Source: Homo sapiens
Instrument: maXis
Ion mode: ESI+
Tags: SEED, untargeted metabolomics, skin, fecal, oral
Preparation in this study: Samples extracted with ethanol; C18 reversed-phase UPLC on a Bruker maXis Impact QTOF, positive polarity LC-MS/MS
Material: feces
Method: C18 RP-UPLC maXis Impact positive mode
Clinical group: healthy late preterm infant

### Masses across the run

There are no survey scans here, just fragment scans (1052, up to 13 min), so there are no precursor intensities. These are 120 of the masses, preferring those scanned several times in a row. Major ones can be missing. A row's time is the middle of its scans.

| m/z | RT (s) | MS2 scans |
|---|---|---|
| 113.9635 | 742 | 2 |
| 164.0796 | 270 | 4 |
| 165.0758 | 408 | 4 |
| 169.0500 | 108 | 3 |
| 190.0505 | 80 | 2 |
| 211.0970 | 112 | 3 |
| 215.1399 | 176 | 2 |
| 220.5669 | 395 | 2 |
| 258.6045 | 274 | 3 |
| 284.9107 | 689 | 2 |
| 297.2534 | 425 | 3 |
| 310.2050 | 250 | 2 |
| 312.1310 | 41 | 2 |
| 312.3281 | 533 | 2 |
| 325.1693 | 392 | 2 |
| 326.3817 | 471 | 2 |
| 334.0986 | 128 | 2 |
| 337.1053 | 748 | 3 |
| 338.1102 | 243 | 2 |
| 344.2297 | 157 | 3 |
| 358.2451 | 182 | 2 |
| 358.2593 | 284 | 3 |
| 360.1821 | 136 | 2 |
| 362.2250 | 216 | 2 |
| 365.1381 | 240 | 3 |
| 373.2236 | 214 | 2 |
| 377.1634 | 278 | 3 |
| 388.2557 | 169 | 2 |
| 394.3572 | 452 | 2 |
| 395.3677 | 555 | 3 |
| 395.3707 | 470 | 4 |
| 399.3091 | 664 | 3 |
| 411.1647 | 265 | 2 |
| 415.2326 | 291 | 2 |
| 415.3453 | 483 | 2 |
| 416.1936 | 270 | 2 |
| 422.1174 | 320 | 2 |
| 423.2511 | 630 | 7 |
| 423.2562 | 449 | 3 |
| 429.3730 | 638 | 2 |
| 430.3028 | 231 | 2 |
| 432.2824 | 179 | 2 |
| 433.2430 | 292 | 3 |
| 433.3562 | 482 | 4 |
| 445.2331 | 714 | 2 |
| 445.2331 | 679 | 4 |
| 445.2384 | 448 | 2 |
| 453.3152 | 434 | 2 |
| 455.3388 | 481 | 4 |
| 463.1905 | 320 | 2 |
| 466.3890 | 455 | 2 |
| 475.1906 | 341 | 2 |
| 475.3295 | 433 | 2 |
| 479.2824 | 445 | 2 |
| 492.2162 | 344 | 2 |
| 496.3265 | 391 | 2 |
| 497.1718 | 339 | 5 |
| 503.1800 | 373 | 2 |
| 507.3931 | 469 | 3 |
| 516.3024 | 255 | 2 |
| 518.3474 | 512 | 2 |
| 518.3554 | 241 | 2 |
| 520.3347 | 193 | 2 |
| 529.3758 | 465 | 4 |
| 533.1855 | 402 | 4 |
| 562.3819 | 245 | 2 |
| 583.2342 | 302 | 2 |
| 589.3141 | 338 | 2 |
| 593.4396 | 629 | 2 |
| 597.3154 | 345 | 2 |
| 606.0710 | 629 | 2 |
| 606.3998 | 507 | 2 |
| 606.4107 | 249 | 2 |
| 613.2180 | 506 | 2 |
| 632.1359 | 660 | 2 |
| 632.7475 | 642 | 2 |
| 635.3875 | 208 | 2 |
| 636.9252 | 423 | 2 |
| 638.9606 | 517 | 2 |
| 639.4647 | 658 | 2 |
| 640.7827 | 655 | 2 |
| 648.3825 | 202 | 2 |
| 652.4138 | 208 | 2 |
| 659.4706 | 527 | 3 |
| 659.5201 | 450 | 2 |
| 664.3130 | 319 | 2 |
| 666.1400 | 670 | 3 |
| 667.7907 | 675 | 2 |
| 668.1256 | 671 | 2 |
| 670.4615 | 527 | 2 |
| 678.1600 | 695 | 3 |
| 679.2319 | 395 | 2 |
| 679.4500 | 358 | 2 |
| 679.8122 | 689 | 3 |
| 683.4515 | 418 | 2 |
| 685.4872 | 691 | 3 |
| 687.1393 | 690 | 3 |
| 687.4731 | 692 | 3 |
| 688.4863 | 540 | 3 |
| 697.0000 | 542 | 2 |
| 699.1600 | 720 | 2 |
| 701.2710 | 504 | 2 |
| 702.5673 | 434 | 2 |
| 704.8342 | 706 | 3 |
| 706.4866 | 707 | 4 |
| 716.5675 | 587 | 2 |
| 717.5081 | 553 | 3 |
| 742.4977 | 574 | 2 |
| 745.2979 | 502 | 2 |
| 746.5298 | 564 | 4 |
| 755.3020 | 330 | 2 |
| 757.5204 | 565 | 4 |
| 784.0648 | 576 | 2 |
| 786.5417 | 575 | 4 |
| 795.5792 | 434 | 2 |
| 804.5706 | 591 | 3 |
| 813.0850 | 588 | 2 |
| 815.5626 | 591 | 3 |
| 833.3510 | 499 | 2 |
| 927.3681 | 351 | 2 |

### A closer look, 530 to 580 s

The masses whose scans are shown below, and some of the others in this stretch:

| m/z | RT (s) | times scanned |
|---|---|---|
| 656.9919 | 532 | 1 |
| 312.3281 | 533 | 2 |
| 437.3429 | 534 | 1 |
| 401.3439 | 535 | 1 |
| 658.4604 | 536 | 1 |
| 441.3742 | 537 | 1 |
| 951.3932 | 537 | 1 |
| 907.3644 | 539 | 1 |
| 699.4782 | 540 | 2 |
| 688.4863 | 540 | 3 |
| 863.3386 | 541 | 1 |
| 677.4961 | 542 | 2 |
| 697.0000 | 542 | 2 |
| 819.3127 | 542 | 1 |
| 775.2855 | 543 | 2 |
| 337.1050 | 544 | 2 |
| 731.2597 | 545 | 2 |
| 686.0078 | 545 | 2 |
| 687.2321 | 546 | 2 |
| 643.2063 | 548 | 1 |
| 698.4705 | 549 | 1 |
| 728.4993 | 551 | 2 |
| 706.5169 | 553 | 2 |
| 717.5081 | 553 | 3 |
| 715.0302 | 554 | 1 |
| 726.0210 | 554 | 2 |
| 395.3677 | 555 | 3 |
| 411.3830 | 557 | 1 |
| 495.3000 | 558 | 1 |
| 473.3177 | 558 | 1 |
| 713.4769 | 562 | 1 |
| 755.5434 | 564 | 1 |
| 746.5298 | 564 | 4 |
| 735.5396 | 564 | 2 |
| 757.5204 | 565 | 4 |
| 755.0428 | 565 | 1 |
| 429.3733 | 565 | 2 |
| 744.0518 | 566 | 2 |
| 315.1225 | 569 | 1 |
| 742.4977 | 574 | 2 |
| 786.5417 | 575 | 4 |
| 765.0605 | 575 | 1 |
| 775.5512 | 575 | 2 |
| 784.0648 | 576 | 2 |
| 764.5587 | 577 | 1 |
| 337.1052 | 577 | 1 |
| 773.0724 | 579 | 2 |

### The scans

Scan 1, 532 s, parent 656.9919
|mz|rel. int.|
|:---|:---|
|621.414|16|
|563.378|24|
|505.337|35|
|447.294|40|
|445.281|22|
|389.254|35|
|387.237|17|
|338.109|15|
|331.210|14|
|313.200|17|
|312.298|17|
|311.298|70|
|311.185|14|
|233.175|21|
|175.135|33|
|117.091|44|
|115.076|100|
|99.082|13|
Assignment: By mass alone: 99.082 C6H11O+.

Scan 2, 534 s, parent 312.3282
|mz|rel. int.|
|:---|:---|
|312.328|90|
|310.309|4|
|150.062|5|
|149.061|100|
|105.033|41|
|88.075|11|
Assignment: Ion formula C20H42NO+; adduct and structure open. This scan alone may not settle the call.

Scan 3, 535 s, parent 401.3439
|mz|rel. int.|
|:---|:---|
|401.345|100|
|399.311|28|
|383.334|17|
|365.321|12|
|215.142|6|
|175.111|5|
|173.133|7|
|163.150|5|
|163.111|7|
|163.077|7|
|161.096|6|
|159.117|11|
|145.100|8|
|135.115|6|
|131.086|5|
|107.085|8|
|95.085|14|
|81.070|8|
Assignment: Likely formula C27H44O2 ([M+H]+, ion C27H45O2+). Confidence 0.91. Class: Steroids and steroid derivatives. This scan alone may not settle the call.
Peak assignments:
81.070 C6H9+
95.085 C7H11+
107.085 C8H11+
131.086 C10H11+
145.100 C11H13+
159.117 C12H15+
161.096 C11H13O+
163.111 C11H15O+
173.133 C13H17+
175.111 C12H15O+
215.142 C15H19O+
365.321 C27H41+ (loss of 2 H2O)
383.334 C27H43O+ (loss of H2O)
401.345 C27H45O2+ (precursor)
Possible structures for C27H44O2 [M+H]+ (probability):
7-Oxocholesterol, CC(C)CCCC(C)C1CCC2C3C(=O)C=C4CC(O)CCC4(C)C3CCC12C (20%)
CC(C)CCCC(C)C1CCC2C3C(=O)CC4CCC=C(O)C4(C)C3CCC12C (8%)
CC(C)CCCC(C)C1CCC2C3C=CC45OC4C(O)CCC5(C)C3CCC12C (5%)
other (67%)

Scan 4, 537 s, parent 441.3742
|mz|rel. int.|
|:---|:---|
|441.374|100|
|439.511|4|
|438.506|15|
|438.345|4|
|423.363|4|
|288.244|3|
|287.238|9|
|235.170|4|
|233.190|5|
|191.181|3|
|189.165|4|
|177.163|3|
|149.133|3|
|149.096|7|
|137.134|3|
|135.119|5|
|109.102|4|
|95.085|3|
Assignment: Ion formula C30H49O2+; adduct and structure open. This scan alone may not settle the call. Confidence 0.94.
Peak assignments:
95.085 C7H11+
109.102 C8H13+
149.096 C10H13O+
149.133 C11H17+
177.163 C13H21+
189.165 C14H21+
191.181 C14H23+
233.190 C16H25O+
235.170 C15H23O2+
287.238 C20H31O+
423.363 C30H47O+ (loss of H2O)
441.374 C30H49O2+ (precursor)
Possible structures for C30H48O2 [M+H]+ (probability):
11-oxo-alpha-amyrin, CC1CCC2(C)CCC3(C)C(=CC(=O)C4C5(C)CCC(O)C(C)(C)C5CCC43C)C2C1C (12%)
other (88%)

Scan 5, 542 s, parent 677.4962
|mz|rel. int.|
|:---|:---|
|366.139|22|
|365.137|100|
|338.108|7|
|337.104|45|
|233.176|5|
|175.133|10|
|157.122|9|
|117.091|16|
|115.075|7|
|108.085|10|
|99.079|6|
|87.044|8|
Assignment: By mass alone: 87.044 C4H7O2+. Formula candidates: C38H70NaO8+, score 0.10.

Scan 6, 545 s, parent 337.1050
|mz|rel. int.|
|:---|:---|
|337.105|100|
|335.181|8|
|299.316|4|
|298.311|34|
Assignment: Tentative composition C18H18NaO5+. This scan alone may not settle the call.

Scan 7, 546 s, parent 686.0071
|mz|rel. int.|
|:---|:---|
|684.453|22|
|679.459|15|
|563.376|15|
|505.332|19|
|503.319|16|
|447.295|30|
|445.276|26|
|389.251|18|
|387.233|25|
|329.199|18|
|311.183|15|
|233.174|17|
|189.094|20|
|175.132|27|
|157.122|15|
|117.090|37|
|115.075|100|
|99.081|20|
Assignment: By mass alone: 99.081 C6H11O+.

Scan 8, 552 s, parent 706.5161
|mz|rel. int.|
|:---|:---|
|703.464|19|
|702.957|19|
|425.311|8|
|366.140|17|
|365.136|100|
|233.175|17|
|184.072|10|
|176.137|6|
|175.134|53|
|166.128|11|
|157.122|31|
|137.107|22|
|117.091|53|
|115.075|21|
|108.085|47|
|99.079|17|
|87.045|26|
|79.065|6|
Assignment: By mass alone: 137.107 C8H13N2+, 87.045 C4H7O2+.

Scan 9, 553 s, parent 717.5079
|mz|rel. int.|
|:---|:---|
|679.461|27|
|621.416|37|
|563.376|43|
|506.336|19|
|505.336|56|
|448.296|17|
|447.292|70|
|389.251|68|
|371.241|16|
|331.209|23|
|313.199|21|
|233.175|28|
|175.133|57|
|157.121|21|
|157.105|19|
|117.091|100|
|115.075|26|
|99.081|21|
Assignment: Formula candidates: C46H69O6+, score 0.09.

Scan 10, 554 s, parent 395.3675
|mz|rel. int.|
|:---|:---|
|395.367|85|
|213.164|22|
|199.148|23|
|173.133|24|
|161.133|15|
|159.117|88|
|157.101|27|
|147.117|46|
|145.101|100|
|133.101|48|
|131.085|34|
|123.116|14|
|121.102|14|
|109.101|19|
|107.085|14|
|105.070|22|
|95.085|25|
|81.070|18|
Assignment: Tentative composition C29H47+. Confidence 0.88.
Peak assignments:
81.070 C6H9+
95.085 C7H11+
105.070 C8H9+
107.085 C8H11+
109.101 C8H13+
121.102 C9H13+
123.116 C9H15+
131.085 C10H11+
133.101 C10H13+
145.101 C11H13+
147.117 C11H15+
157.101 C12H13+
159.117 C12H15+
161.133 C12H17+
173.133 C13H17+
199.148 C15H19+
213.164 C16H21+
395.367 C29H47+ (precursor)
Possible structures (probability):
Ikshusterol, CCC(CCC(C)C1CCC2C3C(O)C=C4CC(O)CCC4(C)C3CCC12C)C(C)C as [M+H-2H2O]+ (19%)
Stigmast-4-ene-3,6-diol, CCC(CCC(C)C1CCC2C3CC(O)C4=CC(O)CCC4(C)C3CCC12C)C(C)C as [M+H-2H2O]+ (4%)
CCC(CCC(C)C1CCC2C3C=CC4=CC=CCC4(C)C3CCC12C)C(C)C as [M+H]+ (4%)
other (73%)

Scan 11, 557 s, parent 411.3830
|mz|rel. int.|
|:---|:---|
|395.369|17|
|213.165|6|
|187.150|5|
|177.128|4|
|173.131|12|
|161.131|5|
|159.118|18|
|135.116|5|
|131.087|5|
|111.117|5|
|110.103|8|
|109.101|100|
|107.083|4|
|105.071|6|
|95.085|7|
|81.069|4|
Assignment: Likely formula C26H50O3 ([M+H]+, ion C26H51O3+). This scan alone may not settle the call. Confidence 0.87.
Peak assignments:
81.069 C6H9+
95.085 C7H11+
105.071 C8H9+
109.101 C8H13+
111.117 C8H15+
135.116 C10H15+
159.118 C12H15+
161.131 C12H17+
173.131 C13H17+
177.128 C12H17O+

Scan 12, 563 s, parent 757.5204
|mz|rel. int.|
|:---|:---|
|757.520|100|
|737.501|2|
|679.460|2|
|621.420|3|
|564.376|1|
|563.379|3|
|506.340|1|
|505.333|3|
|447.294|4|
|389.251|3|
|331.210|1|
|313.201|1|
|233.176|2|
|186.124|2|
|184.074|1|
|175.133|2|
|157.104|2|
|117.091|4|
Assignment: Tentative composition C42H75N2NaO6P+. Another ion of the same compound would help confirm this. Confidence 0.72.
Peak assignments:
117.091 C6H13O2+
175.133 C9H19O3+
186.124 C11H17NNa+
389.251 C17H39N2NaO4P+
447.294 C20H45N2NaO5P+
564.376 C30H56NNaO5P+
757.520 C42H75N2NaO6P+ (precursor)

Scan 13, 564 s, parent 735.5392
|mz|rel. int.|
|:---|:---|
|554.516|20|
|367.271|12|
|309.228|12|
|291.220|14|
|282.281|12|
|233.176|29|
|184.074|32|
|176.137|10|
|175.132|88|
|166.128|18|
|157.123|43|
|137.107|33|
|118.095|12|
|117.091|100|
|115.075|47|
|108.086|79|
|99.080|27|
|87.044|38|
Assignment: Tentative composition C42H76N2O6P+. This scan alone may not settle the call. Confidence 0.54.
Peak assignments:
87.044 C4H7O2+
99.080 C6H11O+
115.075 C6H11O2+
117.091 C6H13O2+
137.107 C8H13N2+
157.123 C9H17O2+
175.132 C9H19O3+
282.281 C18H36NO+
367.271 C17H40N2O4P+

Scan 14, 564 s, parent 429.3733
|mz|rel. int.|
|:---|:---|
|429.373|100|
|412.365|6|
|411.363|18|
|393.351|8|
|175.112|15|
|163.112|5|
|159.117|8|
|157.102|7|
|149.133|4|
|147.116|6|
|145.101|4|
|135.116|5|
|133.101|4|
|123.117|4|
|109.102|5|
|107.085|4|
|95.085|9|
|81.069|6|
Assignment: Tentatively CCC(CCC(C)C1CCC2C3C(=O)C=C4CC(O)CCC4(C)C3CCC12C)C(C)C or a related isomer (C29H48O2, [M+H]+). Confidence 0.51. Class: Steroids and steroid derivatives.
Peak assignments:
81.069 C6H9+
95.085 C7H11+
107.085 C8H11+
109.102 C8H13+
123.117 C9H15+
133.101 C10H13+
135.116 C10H15+
145.101 C11H13+
147.116 C11H15+
149.133 C11H17+
157.102 C12H13+
159.117 C12H15+
163.112 C11H15O+
175.112 C12H15O+
393.351 C29H45+ (loss of 2 H2O)
411.363 C29H47O+ (loss of H2O)
429.373 C29H49O2+ (precursor)
Possible structures for C29H48O2 [M+H]+ (probability):
CCC(CCC(C)C1CCC2C3C(=O)C=C4CC(O)CCC4(C)C3CCC12C)C(C)C (24%)
6alpha-hydroxystigmast-4-en-3-one, CCC(CCC(C)C1CCC2C3CC(O)C4=CC(=O)CCC4(C)C3CCC12C)C(C)C (10%)
CCC(CCC(C)C1CCC2C3C(C=O)=C4CC(O)CCC4(C)C3CCC12C)C(C)C (5%)
other (61%)

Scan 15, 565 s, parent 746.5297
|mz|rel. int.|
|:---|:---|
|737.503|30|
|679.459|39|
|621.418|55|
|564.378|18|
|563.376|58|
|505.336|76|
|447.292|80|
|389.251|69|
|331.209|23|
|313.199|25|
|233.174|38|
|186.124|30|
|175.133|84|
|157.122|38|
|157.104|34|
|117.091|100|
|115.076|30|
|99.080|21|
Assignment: No annotation.

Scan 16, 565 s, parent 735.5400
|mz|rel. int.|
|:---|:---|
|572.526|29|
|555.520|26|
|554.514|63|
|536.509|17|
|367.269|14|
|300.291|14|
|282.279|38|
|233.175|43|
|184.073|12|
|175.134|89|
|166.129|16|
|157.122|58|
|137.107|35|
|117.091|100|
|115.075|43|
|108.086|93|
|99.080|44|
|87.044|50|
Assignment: By mass alone: 87.044 C4H7O2+.

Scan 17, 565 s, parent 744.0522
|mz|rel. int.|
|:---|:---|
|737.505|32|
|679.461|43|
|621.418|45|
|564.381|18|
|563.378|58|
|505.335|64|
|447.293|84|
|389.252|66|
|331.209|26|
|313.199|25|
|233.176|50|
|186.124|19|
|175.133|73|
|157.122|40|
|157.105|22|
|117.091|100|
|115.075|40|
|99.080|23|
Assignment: Unassigned.

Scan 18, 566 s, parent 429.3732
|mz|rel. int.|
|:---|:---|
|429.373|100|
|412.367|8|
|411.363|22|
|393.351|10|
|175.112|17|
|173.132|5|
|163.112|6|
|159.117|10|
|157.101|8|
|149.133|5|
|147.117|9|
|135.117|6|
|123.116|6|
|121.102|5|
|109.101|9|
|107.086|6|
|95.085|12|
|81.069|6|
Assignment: Tentatively CCC(CCC(C)C1CCC2C3C(=O)C=C4CC(O)CCC4(C)C3CCC12C)C(C)C or a related isomer (C29H48O2, [M+H]+). Confidence 0.51.
Peak assignments:
81.069 C6H9+
95.085 C7H11+
107.086 C8H11+
109.101 C8H13+
121.102 C9H13+
123.116 C9H15+
135.117 C10H15+
147.117 C11H15+
149.133 C11H17+
157.101 C12H13+
159.117 C12H15+
163.112 C11H15O+
173.132 C13H17+
175.112 C12H15O+
393.351 C29H45+ (loss of 2 H2O)
411.363 C29H47O+ (loss of H2O)
429.373 C29H49O2+ (precursor)
Possible structures for C29H48O2 [M+H]+ (probability):
CCC(CCC(C)C1CCC2C3C(=O)C=C4CC(O)CCC4(C)C3CCC12C)C(C)C (24%)
6alpha-hydroxystigmast-4-en-3-one, CCC(CCC(C)C1CCC2C3CC(O)C4=CC(=O)CCC4(C)C3CCC12C)C(C)C (10%)
CCC(CCC(C)C1CCC2C3C(C=O)=C4CC(O)CCC4(C)C3CCC12C)C(C)C (5%)
other (61%)

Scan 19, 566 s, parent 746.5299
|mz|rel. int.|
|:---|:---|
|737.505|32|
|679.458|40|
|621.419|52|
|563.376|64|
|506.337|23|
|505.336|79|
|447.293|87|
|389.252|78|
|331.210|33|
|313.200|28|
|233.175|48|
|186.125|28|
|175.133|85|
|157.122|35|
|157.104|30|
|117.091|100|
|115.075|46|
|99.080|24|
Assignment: No annotation.

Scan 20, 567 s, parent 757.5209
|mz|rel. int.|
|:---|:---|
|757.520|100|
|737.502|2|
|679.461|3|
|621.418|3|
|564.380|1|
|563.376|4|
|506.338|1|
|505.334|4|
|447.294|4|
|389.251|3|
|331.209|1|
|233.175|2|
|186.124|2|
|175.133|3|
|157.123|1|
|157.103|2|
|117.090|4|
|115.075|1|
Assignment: Tentative composition C42H75N2NaO6P+. Another ion of the same compound would help confirm this. Confidence 0.83.
Peak assignments:
115.075 C6H11O2+
117.090 C6H13O2+
157.123 C9H17O2+
175.133 C9H19O3+
389.251 C27H33O2+
447.294 C20H45N2NaO5P+
505.334 C23H51N2NaO6P+
757.520 C42H75N2NaO6P+ (precursor)

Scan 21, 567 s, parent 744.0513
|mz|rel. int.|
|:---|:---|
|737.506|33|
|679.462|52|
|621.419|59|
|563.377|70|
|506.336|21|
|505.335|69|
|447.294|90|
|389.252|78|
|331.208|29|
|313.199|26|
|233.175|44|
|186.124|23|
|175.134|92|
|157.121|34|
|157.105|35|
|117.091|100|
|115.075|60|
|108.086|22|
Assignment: No confident match or formula.

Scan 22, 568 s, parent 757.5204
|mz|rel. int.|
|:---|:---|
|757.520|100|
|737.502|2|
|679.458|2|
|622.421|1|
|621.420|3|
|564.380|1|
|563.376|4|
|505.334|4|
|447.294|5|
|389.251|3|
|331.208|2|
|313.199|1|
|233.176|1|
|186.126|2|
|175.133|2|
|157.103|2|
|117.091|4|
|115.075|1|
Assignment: Tentative composition C42H75N2NaO6P+. Another ion of the same compound would help confirm this. Confidence 0.80.
Peak assignments:
115.075 C6H11O2+
117.091 C6H13O2+
175.133 C9H19O3+
186.126 C11H17NNa+
389.251 C17H39N2NaO4P+
447.294 C20H45N2NaO5P+
505.334 C23H51N2NaO6P+
757.520 C42H75N2NaO6P+ (precursor)

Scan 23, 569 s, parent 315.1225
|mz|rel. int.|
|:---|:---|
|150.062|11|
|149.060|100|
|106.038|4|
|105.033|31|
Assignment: [M+H]+ of C18H18O5; probably Diethylene glycol dibenzoate, O=C(OCCOCCOC(=O)c1ccccc1)c1ccccc1 or a near isomer. Confidence 0.89.
Peak assignments:
105.033 C7H5O+
149.060 C9H9O2+
Possible structures for C18H18O5 [M+H]+ (probability):
Diethylene glycol dibenzoate, O=C(OCCOCCOC(=O)c1ccccc1)c1ccccc1 (42%)
other (58%)

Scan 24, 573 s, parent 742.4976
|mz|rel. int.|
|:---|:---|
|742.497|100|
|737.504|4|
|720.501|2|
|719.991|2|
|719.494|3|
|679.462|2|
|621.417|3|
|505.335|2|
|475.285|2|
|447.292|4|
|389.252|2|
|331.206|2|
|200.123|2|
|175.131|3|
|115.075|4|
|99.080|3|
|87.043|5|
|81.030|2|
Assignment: By mass alone: 87.043 C4H7O2+.

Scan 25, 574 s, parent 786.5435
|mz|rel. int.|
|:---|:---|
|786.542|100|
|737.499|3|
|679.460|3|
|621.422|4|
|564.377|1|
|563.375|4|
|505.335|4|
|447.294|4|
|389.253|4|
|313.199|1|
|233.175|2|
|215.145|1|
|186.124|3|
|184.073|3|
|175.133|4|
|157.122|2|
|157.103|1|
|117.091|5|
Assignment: Probably PC O-36:6, C44H78NO7P, as [M+Na]+. Another ion of the same compound would help confirm this. Confidence 0.71.
Peak assignments:
117.091 C6H13O2+
157.122 C9H17O2+
175.133 C9H19O3+
215.145 C15H19O+
233.175 C12H25O4+
621.422 C34H63NaO6P+
786.542 C44H78NNaO7P+ (precursor)

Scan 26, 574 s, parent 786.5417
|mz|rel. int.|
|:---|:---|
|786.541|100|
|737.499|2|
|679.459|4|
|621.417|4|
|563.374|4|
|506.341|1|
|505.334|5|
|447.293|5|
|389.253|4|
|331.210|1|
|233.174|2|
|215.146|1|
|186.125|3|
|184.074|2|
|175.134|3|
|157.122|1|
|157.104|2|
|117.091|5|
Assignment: Probably PC O-36:6, C44H78NO7P, as [M+Na]+. Another ion of the same compound would help confirm this. Confidence 0.72.
Peak assignments:
117.091 C6H13O2+
157.122 C9H17O2+
175.134 C9H19O3+
186.125 C11H17NNa+
233.174 C12H25O4+
786.541 C44H78NNaO7P+ (precursor)

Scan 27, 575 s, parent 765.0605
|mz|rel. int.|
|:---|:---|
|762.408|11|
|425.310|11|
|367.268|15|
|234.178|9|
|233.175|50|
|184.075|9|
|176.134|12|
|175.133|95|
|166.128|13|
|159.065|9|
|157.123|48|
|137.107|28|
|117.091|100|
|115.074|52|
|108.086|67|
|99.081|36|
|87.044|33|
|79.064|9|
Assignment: By mass alone: 137.107 C8H13N2+, 99.081 C6H11O+, 87.044 C4H7O2+.

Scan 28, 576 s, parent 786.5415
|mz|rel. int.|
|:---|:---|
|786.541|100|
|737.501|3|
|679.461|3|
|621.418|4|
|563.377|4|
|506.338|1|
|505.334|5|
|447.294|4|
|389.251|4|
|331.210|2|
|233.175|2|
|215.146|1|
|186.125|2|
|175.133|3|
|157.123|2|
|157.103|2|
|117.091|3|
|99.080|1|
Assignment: Probably PC O-36:6, C44H78NO7P, as [M+Na]+. Another ion of the same compound would help confirm this. Confidence 0.74.
Peak assignments:
99.080 C6H11O+
117.091 C6H13O2+
157.123 C9H17O2+
175.133 C9H19O3+
186.125 C11H17NNa+
233.175 C12H25O4+
786.541 C44H78NNaO7P+ (precursor)

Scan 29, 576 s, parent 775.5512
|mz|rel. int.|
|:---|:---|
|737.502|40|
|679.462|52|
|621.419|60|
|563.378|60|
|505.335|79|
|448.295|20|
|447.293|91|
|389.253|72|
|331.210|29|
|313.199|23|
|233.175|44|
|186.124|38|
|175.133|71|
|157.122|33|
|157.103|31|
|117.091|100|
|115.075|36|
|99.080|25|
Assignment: Not annotated.

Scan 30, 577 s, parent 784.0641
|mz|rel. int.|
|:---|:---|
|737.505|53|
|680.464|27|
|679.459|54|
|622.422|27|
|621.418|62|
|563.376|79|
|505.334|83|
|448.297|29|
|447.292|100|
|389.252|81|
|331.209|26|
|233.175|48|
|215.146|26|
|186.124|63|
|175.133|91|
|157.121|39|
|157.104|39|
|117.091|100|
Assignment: Not annotated.

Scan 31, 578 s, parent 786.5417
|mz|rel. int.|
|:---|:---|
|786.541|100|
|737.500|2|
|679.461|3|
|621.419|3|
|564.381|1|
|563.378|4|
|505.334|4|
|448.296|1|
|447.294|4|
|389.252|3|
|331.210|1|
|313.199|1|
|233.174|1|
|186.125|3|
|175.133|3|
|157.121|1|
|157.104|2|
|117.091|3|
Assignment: Tentative composition C44H78NNaO7P+. Another ion of the same compound would help confirm this. Confidence 0.79.
Peak assignments:
117.091 C6H13O2+
175.133 C9H19O3+
186.125 C11H17NNa+
233.174 C12H25O4+
786.541 C44H78NNaO7P+ (precursor)

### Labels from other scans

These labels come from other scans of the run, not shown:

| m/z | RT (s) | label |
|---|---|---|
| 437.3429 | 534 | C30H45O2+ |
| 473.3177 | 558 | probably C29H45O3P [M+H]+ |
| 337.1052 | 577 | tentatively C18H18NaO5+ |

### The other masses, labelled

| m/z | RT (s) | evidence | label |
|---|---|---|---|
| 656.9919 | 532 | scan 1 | unknown |
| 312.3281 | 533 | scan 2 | probably C20H42NO+ |
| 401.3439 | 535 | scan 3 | probably C27H44O2 [M+H]+ |
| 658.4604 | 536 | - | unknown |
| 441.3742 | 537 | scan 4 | probably C30H49O2+ |
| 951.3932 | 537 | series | likely an ethoxylated polymer, one of a series 44.026 Da apart in neutral mass |
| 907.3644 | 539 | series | likely an ethoxylated polymer, one of a series 44.026 Da apart in neutral mass |
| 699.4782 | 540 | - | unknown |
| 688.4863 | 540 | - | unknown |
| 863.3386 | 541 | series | likely an ethoxylated polymer, one of a series 44.026 Da apart in neutral mass |
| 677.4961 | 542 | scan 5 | unknown |
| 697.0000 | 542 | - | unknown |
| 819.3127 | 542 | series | likely an ethoxylated polymer, one of a series 44.026 Da apart in neutral mass |
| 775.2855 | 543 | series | likely an ethoxylated polymer, one of a series 44.026 Da apart in neutral mass |
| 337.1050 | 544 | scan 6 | tentatively C18H18NaO5+ |
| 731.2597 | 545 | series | likely an ethoxylated polymer, one of a series 44.026 Da apart in neutral mass |
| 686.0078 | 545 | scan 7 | unknown |
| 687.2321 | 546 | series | likely an ethoxylated polymer, one of a series 44.026 Da apart in neutral mass |
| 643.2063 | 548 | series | likely an ethoxylated polymer, one of a series 44.026 Da apart in neutral mass |
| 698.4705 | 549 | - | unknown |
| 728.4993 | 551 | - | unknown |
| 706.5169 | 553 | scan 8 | unknown |
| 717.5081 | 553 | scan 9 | unknown |
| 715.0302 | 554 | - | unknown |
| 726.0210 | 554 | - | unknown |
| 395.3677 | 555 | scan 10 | tentatively C29H47+ |
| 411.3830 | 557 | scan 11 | probably C26H50O3 [M+H]+ |
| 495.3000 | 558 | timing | probably [M+Na]+ of the molecule that gives 473.3177 (C29H45O3P) |
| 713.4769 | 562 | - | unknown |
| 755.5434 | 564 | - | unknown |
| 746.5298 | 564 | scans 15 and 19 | unknown |
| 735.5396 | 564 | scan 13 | tentatively C42H76N2O6P+ |
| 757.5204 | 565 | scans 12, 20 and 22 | tentatively C42H75N2NaO6P+ |
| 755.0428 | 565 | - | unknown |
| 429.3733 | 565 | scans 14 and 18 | tentatively CCC(CCC(C)C1CCC2C3C(=O)C=C4CC(O)CCC4(C)C3CCC12C)C(C)C or an isomer, C29H48O2 [M+H]+ |
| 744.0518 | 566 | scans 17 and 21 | unknown |
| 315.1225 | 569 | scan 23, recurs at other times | likely Diethylene glycol dibenzoate or an isomer, C18H18O5 [M+H]+, usually a lab contaminant (perhaps background, or a peak's tail) |
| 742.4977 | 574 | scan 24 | unknown |
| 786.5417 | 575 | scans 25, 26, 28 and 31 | likely PC O-36:6, C44H78NO7P [M+Na]+ |
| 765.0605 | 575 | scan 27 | unknown |
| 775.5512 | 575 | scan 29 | unknown |
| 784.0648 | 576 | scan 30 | unknown |
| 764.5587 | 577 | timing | probably [M+H]+ of the molecule that gives 786.5417 (likely PC O-36:6) |
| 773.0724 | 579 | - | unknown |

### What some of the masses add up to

- At 558 s, 2 masses probably come from one molecule, C29H45O3P: 473.3177 [M+H]+ and 495.3000 [M+Na]+.
- At 575 s, 2 masses probably come from one molecule, likely PC O-36:6 (C44H78NO7P): 786.5417 [M+Na]+ and 764.5587 [M+H]+.